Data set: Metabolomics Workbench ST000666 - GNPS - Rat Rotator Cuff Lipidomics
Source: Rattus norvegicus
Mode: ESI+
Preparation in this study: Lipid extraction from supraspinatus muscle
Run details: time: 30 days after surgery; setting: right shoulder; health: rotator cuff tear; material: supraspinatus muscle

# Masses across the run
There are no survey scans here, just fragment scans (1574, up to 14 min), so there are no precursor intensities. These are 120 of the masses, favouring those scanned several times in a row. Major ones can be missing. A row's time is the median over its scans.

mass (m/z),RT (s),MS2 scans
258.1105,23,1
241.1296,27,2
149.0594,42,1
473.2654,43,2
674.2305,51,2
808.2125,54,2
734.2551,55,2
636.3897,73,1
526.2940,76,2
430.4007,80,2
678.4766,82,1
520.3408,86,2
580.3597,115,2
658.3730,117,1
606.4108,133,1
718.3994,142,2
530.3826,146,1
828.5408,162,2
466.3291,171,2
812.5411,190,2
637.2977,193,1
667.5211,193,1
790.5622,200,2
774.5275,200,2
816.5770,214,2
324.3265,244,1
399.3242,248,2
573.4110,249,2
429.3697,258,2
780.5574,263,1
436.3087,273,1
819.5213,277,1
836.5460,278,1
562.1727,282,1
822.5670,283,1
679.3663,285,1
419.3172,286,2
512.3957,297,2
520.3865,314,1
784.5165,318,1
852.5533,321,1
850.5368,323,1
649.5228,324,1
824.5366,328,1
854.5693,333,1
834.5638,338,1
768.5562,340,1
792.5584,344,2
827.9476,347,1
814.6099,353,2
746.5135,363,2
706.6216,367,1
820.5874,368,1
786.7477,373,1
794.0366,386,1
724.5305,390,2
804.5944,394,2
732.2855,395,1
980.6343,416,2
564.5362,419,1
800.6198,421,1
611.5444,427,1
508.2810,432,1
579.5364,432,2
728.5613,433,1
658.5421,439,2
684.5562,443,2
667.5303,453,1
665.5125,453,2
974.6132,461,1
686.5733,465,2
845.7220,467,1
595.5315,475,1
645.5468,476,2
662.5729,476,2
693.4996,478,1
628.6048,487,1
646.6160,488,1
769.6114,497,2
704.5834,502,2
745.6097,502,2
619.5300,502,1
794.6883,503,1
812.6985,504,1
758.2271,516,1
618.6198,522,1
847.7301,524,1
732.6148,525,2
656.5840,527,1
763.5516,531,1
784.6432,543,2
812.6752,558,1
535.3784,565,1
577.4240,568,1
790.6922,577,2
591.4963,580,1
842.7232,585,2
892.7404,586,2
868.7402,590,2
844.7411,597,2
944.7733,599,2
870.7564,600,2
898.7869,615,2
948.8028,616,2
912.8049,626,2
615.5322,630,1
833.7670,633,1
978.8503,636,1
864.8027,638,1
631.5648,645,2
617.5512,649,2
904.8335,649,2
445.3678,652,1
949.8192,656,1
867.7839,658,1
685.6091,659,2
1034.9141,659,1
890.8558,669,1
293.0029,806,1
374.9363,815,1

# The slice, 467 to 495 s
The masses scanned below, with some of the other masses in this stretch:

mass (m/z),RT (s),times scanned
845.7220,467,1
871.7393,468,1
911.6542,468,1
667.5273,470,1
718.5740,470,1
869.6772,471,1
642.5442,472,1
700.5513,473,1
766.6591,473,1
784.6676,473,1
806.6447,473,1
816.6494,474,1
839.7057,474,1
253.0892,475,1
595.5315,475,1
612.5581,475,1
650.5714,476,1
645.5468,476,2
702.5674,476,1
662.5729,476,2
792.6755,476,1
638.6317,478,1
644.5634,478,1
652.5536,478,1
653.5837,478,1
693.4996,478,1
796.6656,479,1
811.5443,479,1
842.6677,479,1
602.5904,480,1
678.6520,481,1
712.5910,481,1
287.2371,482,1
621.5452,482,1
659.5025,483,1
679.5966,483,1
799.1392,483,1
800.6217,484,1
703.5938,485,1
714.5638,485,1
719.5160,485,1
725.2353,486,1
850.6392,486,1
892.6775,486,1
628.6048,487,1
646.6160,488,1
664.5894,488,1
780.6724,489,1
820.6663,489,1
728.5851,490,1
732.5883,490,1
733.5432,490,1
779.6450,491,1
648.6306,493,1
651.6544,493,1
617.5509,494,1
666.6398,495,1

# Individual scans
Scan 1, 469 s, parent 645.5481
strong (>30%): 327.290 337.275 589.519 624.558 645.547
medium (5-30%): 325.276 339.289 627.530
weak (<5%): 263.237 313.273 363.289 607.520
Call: Best ion formula, uncertain: C41H73O5+.
Peak assignments:
  325.276 C20H37O3+
  327.290 C20H39O3+
  337.275 C21H37O3+
  339.289 C21H39O3+
  589.519 C38H69O4+
  645.547 C41H73O5+ precursor

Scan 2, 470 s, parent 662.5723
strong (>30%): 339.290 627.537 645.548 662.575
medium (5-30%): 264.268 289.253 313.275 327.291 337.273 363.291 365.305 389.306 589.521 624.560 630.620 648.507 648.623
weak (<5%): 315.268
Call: Fragments are those of a diacylglycerol. Mass fits DG 38:4, C41H72O5, as [M+NH4]+. Only the total of carbons and double bonds is known.
Peak assignments:
  264.268 C18H34N+
  289.253 C20H33O+
  313.275 C19H37O3+
  315.268 C22H35O+
  327.291 C20H39O3+
  337.273 C21H37O3+
  339.290 C21H39O3+
  363.291 C23H39O3+
  365.305 C23H41O3+
  389.306 C25H41O3+
  589.521 C38H69O4+
  624.560 C38H74NO5+
  627.537 C41H71O4+
  645.548 C41H73O5+
  662.575 C41H76NO5+ precursor

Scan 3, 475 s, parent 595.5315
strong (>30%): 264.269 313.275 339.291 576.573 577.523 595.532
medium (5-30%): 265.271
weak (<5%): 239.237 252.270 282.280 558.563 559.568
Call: Best ion formula, uncertain: C37H71O5+.
Peak assignments:
  313.275 C19H37O3+
  339.291 C21H39O3+
  577.523 C37H69O4+
  595.532 C37H71O5+ precursor

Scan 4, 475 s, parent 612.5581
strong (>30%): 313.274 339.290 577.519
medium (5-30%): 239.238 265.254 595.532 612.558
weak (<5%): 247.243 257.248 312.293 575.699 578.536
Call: diacylglycerol; DG 16:0_18:1; C37H70O5; [M+NH4]+. Double-bond positions are not determined.
Peak assignments:
  239.238 C16H31O+
  265.254 C18H33O+
  313.274 C19H37O3+
  339.290 C21H39O3+
  577.519 C37H69O4+
  595.532 C37H71O5+
  612.558 C37H74NO5+ precursor

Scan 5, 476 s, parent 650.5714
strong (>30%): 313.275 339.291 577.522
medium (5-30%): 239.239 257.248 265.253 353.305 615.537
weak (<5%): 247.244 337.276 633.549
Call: C40H76NO5+; most likely C40H72O5 as [M+NH4]+. No structure assigned. (p = 0.95). Likely class: Glycerolipids.
Peak assignments:
  239.239 C16H31O+
  257.248 C16H33O2+
  265.253 C18H33O+
  313.275 C19H37O3+
  339.291 C21H39O3+
  353.305 C22H41O3+
  577.522 C37H69O4+
  615.537 C40H71O4+

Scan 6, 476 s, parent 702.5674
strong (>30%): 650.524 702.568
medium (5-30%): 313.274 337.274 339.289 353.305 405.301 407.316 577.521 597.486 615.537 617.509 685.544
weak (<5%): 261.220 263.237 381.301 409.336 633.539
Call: Best ion formula, uncertain: C43H76NO6+. (p = 0.60).
Peak assignments:
  261.220 C18H29O+
  263.237 C18H31O+
  313.274 C19H37O3+
  337.274 C21H37O3+
  339.289 C21H39O3+
  353.305 C22H41O3+
  381.301 C23H41O4+
  405.301 C25H41O4+
  407.316 C25H43O4+
  577.521 C37H69O4+
  597.486 C39H65O4+
  615.537 C40H71O4+
  685.544 C43H73O6+
  702.568 C43H76NO6+ precursor

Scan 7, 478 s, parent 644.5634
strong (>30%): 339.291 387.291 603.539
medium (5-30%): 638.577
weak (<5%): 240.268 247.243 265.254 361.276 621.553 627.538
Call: Level 4: C41H74NO4+.
Peak assignments:
  339.291 C21H39O3+
  361.276 C23H37O3+
  387.291 C25H39O3+
  603.539 C39H71O4+

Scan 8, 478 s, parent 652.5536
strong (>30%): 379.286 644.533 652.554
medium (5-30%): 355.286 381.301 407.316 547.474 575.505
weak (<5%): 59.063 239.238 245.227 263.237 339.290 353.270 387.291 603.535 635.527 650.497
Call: Best ion formula, uncertain: C39H74NO6+.
Peak assignments:
  263.237 C18H31O+
  339.290 C21H39O3+
  353.270 C21H37O4+
  355.286 C21H39O4+
  379.286 C23H39O4+
  381.301 C23H41O4+
  407.316 C25H43O4+
  547.474 C35H63O4+
  575.505 C37H67O4+
  635.527 C39H71O6+
  652.554 C39H74NO6+ precursor

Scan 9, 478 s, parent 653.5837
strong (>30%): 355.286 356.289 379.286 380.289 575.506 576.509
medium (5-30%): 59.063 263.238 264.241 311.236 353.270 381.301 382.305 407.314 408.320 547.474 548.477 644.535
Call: Composition C39H77N2O5+; not identified further. Another ion of the same compound would help confirm this.

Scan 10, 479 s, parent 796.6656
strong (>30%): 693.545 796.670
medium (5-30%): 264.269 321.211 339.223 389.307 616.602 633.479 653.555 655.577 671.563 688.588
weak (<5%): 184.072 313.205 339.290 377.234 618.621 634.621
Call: Best ion formula, uncertain: C47H90NO8+. This scan alone may not settle the call. Much of the strong signal is not assigned to this ion.

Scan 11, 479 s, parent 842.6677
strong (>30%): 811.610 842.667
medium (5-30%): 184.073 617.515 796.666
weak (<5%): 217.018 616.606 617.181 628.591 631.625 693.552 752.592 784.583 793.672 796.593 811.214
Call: Best ion formula, uncertain: C48H93NO8P+. This scan alone may not settle the call.

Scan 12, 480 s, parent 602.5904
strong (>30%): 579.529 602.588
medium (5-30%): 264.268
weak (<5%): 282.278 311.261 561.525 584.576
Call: Best ion formula, uncertain: C40H76NO2+. This scan alone may not settle the call. Much of the strong signal is not assigned to this ion.

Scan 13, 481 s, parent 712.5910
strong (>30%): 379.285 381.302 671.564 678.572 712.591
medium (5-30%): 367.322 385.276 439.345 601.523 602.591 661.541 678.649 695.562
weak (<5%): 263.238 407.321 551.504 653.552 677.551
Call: Best ion formula, uncertain: C45H78NO5+. (p = 0.88). Likely class: Glycerolipids. This scan alone may not settle the call.
Peak assignments:
  263.238 C18H31O+
  367.322 C23H43O3+
  379.285 C23H39O4+
  381.302 C23H41O4+
  385.276 C25H37O3+
  551.504 C35H67O4+
  671.564 C43H75O5+
  677.551 C45H73O4+
  695.562 C45H75O5+
  712.591 C45H78NO5+ precursor

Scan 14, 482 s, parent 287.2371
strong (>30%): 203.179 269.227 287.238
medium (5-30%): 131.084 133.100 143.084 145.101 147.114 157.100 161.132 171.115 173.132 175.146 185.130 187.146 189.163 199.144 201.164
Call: Tentatively the lipid FA 20:4 (C20H32O2, [M+H-H2O]+). This scan alone may not settle the call. (p = 0.51).
Peak assignments:
  145.101 C11H13+
  161.132 C12H17+
  173.132 C13H17+
  189.163 C14H21+
  201.164 C15H21+
  203.179 C15H23+
  269.227 C20H29+
  287.238 C20H31O+ precursor

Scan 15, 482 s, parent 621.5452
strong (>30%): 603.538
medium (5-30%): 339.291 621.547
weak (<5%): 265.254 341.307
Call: C39H73O5+; most likely C39H72O5 as [M+H]+. No structure assigned. (p = 0.98). Likely class: Glycerolipids.
Peak assignments:
  339.291 C21H39O3+
  603.538 C39H71O4+
  621.547 C39H73O5+ precursor

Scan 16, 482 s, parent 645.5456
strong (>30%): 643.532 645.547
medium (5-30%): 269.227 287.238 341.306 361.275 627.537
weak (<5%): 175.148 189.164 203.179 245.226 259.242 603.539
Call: This mass peaks at the same time as that of scan 2, and together they fit one molecule, C41H72O5, as [M+NH4]+ there and [M+H]+ here. That would make the ion C41H73O5+.
Peak assignments:
  203.179 C15H23+
  269.227 C20H29+
  287.238 C20H31O+
  341.306 C21H41O3+
  361.275 C23H37O3+
  627.537 C41H71O4+
  645.547 C41H73O5+ precursor

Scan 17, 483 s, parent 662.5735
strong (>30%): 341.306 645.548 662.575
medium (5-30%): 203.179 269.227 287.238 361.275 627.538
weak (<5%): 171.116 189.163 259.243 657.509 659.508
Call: diacylglycerol; DG 18:0_20:4; C41H72O5; [M+NH4]+.
Peak assignments:
  203.179 C15H23+
  269.227 C20H29+
  287.238 C20H31O+
  341.306 C21H41O3+
  361.275 C23H37O3+
  627.538 C41H71O4+
  645.548 C41H73O5+
  662.575 C41H76NO5+ precursor

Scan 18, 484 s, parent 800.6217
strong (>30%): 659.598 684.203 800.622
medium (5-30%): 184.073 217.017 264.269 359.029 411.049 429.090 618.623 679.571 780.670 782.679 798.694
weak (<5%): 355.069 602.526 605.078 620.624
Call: Best ion formula, uncertain: C45H87NO8P+. This scan alone may not settle the call.

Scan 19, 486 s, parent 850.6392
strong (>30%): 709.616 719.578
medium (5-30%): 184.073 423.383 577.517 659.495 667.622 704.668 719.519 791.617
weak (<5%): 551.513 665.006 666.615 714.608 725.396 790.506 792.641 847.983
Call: Best ion formula, uncertain: C49H89NO8P+. This scan alone may not settle the call. (p = 0.76).
Peak assignments:
  423.383 C27H51O3+
  577.517 C37H69O4+
  667.622 C42H83O5+
  709.616 C47H81O4+
  719.519 C46H72O4P+
  791.617 C47H86NO6P+•

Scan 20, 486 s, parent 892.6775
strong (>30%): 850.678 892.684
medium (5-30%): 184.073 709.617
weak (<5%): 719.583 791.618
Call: Tentatively the lipid PC 44:5 (C52H94NO8P, [M+H]+). This scan alone may not settle the call. (p = 0.66).
Peak assignments:
  850.678 C51H95O7P+•
  892.684 C52H95NO8P+ precursor

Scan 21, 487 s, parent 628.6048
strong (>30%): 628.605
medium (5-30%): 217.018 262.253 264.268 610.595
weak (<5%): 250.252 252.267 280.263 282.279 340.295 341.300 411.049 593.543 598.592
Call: Composition C42H78NO2+; not identified further. (p = 0.99).
Peak assignments:
  250.252 C17H32N+
  262.253 C18H32N+
  264.268 C18H34N+
  280.263 C18H34NO+
  282.279 C18H36NO+
  598.592 C41H76NO+
  610.595 C42H76NO+
  628.605 C42H78NO2+ precursor

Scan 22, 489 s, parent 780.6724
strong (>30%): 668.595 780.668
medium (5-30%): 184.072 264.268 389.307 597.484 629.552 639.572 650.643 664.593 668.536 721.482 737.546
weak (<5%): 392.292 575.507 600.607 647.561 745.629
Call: Tentatively the lipid HexCer 41:1;O2 (C47H91NO8, [M+H-H2O]+). (p = 0.57).
Peak assignments:
  264.268 C18H34N+
  389.307 C25H41O3+
  600.607 C41H78NO+
  650.643 C42H84NO3+
  780.668 C47H90NO7+ precursor

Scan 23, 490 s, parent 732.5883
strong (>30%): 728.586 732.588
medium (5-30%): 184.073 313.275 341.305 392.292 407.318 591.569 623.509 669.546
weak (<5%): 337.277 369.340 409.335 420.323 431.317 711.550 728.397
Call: Best ion formula, uncertain: C41H83NO7P+. This scan alone may not settle the call.

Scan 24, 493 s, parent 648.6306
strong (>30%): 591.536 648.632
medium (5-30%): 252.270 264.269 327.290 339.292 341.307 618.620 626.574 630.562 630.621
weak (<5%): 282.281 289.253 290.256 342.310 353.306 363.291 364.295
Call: Fragments are those of a ceramide. Mass fits Cer 18:1;O2/24:1, C42H81NO3, as [M+H]+.
Peak assignments:
  252.270 C17H34N+
  264.269 C18H34N+
  289.253 C20H33O+
  327.290 C20H39O3+
  341.307 C21H41O3+
  353.306 C22H41O3+
  618.620 C41H80NO2+
  630.621 C42H80NO2+
  648.632 C42H82NO3+ precursor

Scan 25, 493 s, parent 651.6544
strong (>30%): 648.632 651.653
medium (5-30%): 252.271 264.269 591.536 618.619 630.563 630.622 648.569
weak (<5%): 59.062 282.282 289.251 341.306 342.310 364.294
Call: Likely inorganic or metal-containing ion. This scan alone may not settle the call. (p = 0.78)

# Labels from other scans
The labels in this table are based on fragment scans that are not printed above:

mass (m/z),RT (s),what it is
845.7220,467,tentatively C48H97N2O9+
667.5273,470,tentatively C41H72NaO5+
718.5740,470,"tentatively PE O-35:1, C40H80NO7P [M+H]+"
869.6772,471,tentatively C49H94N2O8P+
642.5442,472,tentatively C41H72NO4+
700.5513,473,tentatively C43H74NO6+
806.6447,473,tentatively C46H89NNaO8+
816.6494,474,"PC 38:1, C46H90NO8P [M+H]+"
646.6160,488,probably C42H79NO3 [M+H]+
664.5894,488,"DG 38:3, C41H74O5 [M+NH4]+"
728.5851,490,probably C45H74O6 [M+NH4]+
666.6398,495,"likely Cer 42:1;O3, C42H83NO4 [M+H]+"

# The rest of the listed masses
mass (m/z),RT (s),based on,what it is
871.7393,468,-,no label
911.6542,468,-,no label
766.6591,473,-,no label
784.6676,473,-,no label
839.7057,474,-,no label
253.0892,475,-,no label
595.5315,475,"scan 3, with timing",probably [M+H]+ of the molecule that gives 612.5581 (DG 16:0_18:1)
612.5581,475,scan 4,"DG 16:0_18:1, C37H70O5 [M+NH4]+"
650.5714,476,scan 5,probably C40H72O5 [M+NH4]+
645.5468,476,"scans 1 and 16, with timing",probably [M+H]+ of the molecule that gives 662.5729 (DG 38:4)
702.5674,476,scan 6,tentatively C43H76NO6+
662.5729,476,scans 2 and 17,"DG 38:4, C41H72O5 [M+NH4]+"
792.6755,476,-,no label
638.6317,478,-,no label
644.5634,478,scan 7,C41H74NO4+
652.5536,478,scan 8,tentatively C39H74NO6+
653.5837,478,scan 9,probably C39H77N2O5+
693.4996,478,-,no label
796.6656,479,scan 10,tentatively C47H90NO8+ (the spectrum may be mixed)
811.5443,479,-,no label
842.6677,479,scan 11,tentatively C48H93NO8P+
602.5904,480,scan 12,tentatively C40H76NO2+ (the spectrum may be mixed)
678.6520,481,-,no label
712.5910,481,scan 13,tentatively C45H78NO5+
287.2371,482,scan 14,"tentatively FA 20:4, C20H32O2 [M+H-H2O]+"
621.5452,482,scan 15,probably C39H72O5 [M+H]+
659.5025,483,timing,probably [M+K]+ of the molecule that gives 621.5452 (C39H72O5)
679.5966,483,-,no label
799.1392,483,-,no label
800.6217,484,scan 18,tentatively C45H87NO8P+
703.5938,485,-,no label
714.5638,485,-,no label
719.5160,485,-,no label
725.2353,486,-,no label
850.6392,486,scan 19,tentatively C49H89NO8P+
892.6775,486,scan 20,"tentatively PC 44:5, C52H94NO8P [M+H]+"
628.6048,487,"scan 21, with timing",probably [M+H-H2O]+ of the molecule that gives 646.6160 (C42H79NO3)
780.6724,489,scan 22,"tentatively HexCer 41:1;O2, C47H91NO8 [M+H-H2O]+"
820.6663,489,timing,probably [M+Na]+ of the molecule that gives 780.6724 (tentatively HexCer 41:1;O2)
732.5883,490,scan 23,tentatively C41H83NO7P+
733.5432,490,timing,probably [M+Na]+ of the molecule that gives 728.5851 (C45H74O6)
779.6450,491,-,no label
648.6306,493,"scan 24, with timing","Cer 18:1;O2/24:1, C42H81NO3 [M+H]+, though it may just be [M+H-H2O]+ of the molecule that gives 666.6398 (likely Cer 42:1;O3)"
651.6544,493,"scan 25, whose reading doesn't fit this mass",no label
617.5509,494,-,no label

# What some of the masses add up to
- At 475 s, 2 masses probably come from one molecule, DG 16:0_18:1 (C37H70O5): 612.5581 [M+NH4]+ and 595.5315 [M+H]+.
- At 476 s, 2 masses probably come from one molecule, DG 38:4 (C41H72O5): 662.5729 [M+NH4]+ and 645.5468 [M+H]+.
- At 482 s, 2 masses probably come from one molecule, C39H72O5: 621.5452 [M+H]+ and 659.5025 [M+K]+.
- At 488 s, 2 masses probably come from one molecule, C42H79NO3: 646.6160 [M+H]+ and 628.6048 [M+H-H2O]+.
- At 489 s, 2 masses probably come from one molecule, tentatively HexCer 41:1;O2 (C47H91NO8): 780.6724 [M+H-H2O]+ and 820.6663 [M+Na]+.
- At 490 s, 2 masses probably come from one molecule, C45H74O6: 728.5851 [M+NH4]+ and 733.5432 [M+Na]+.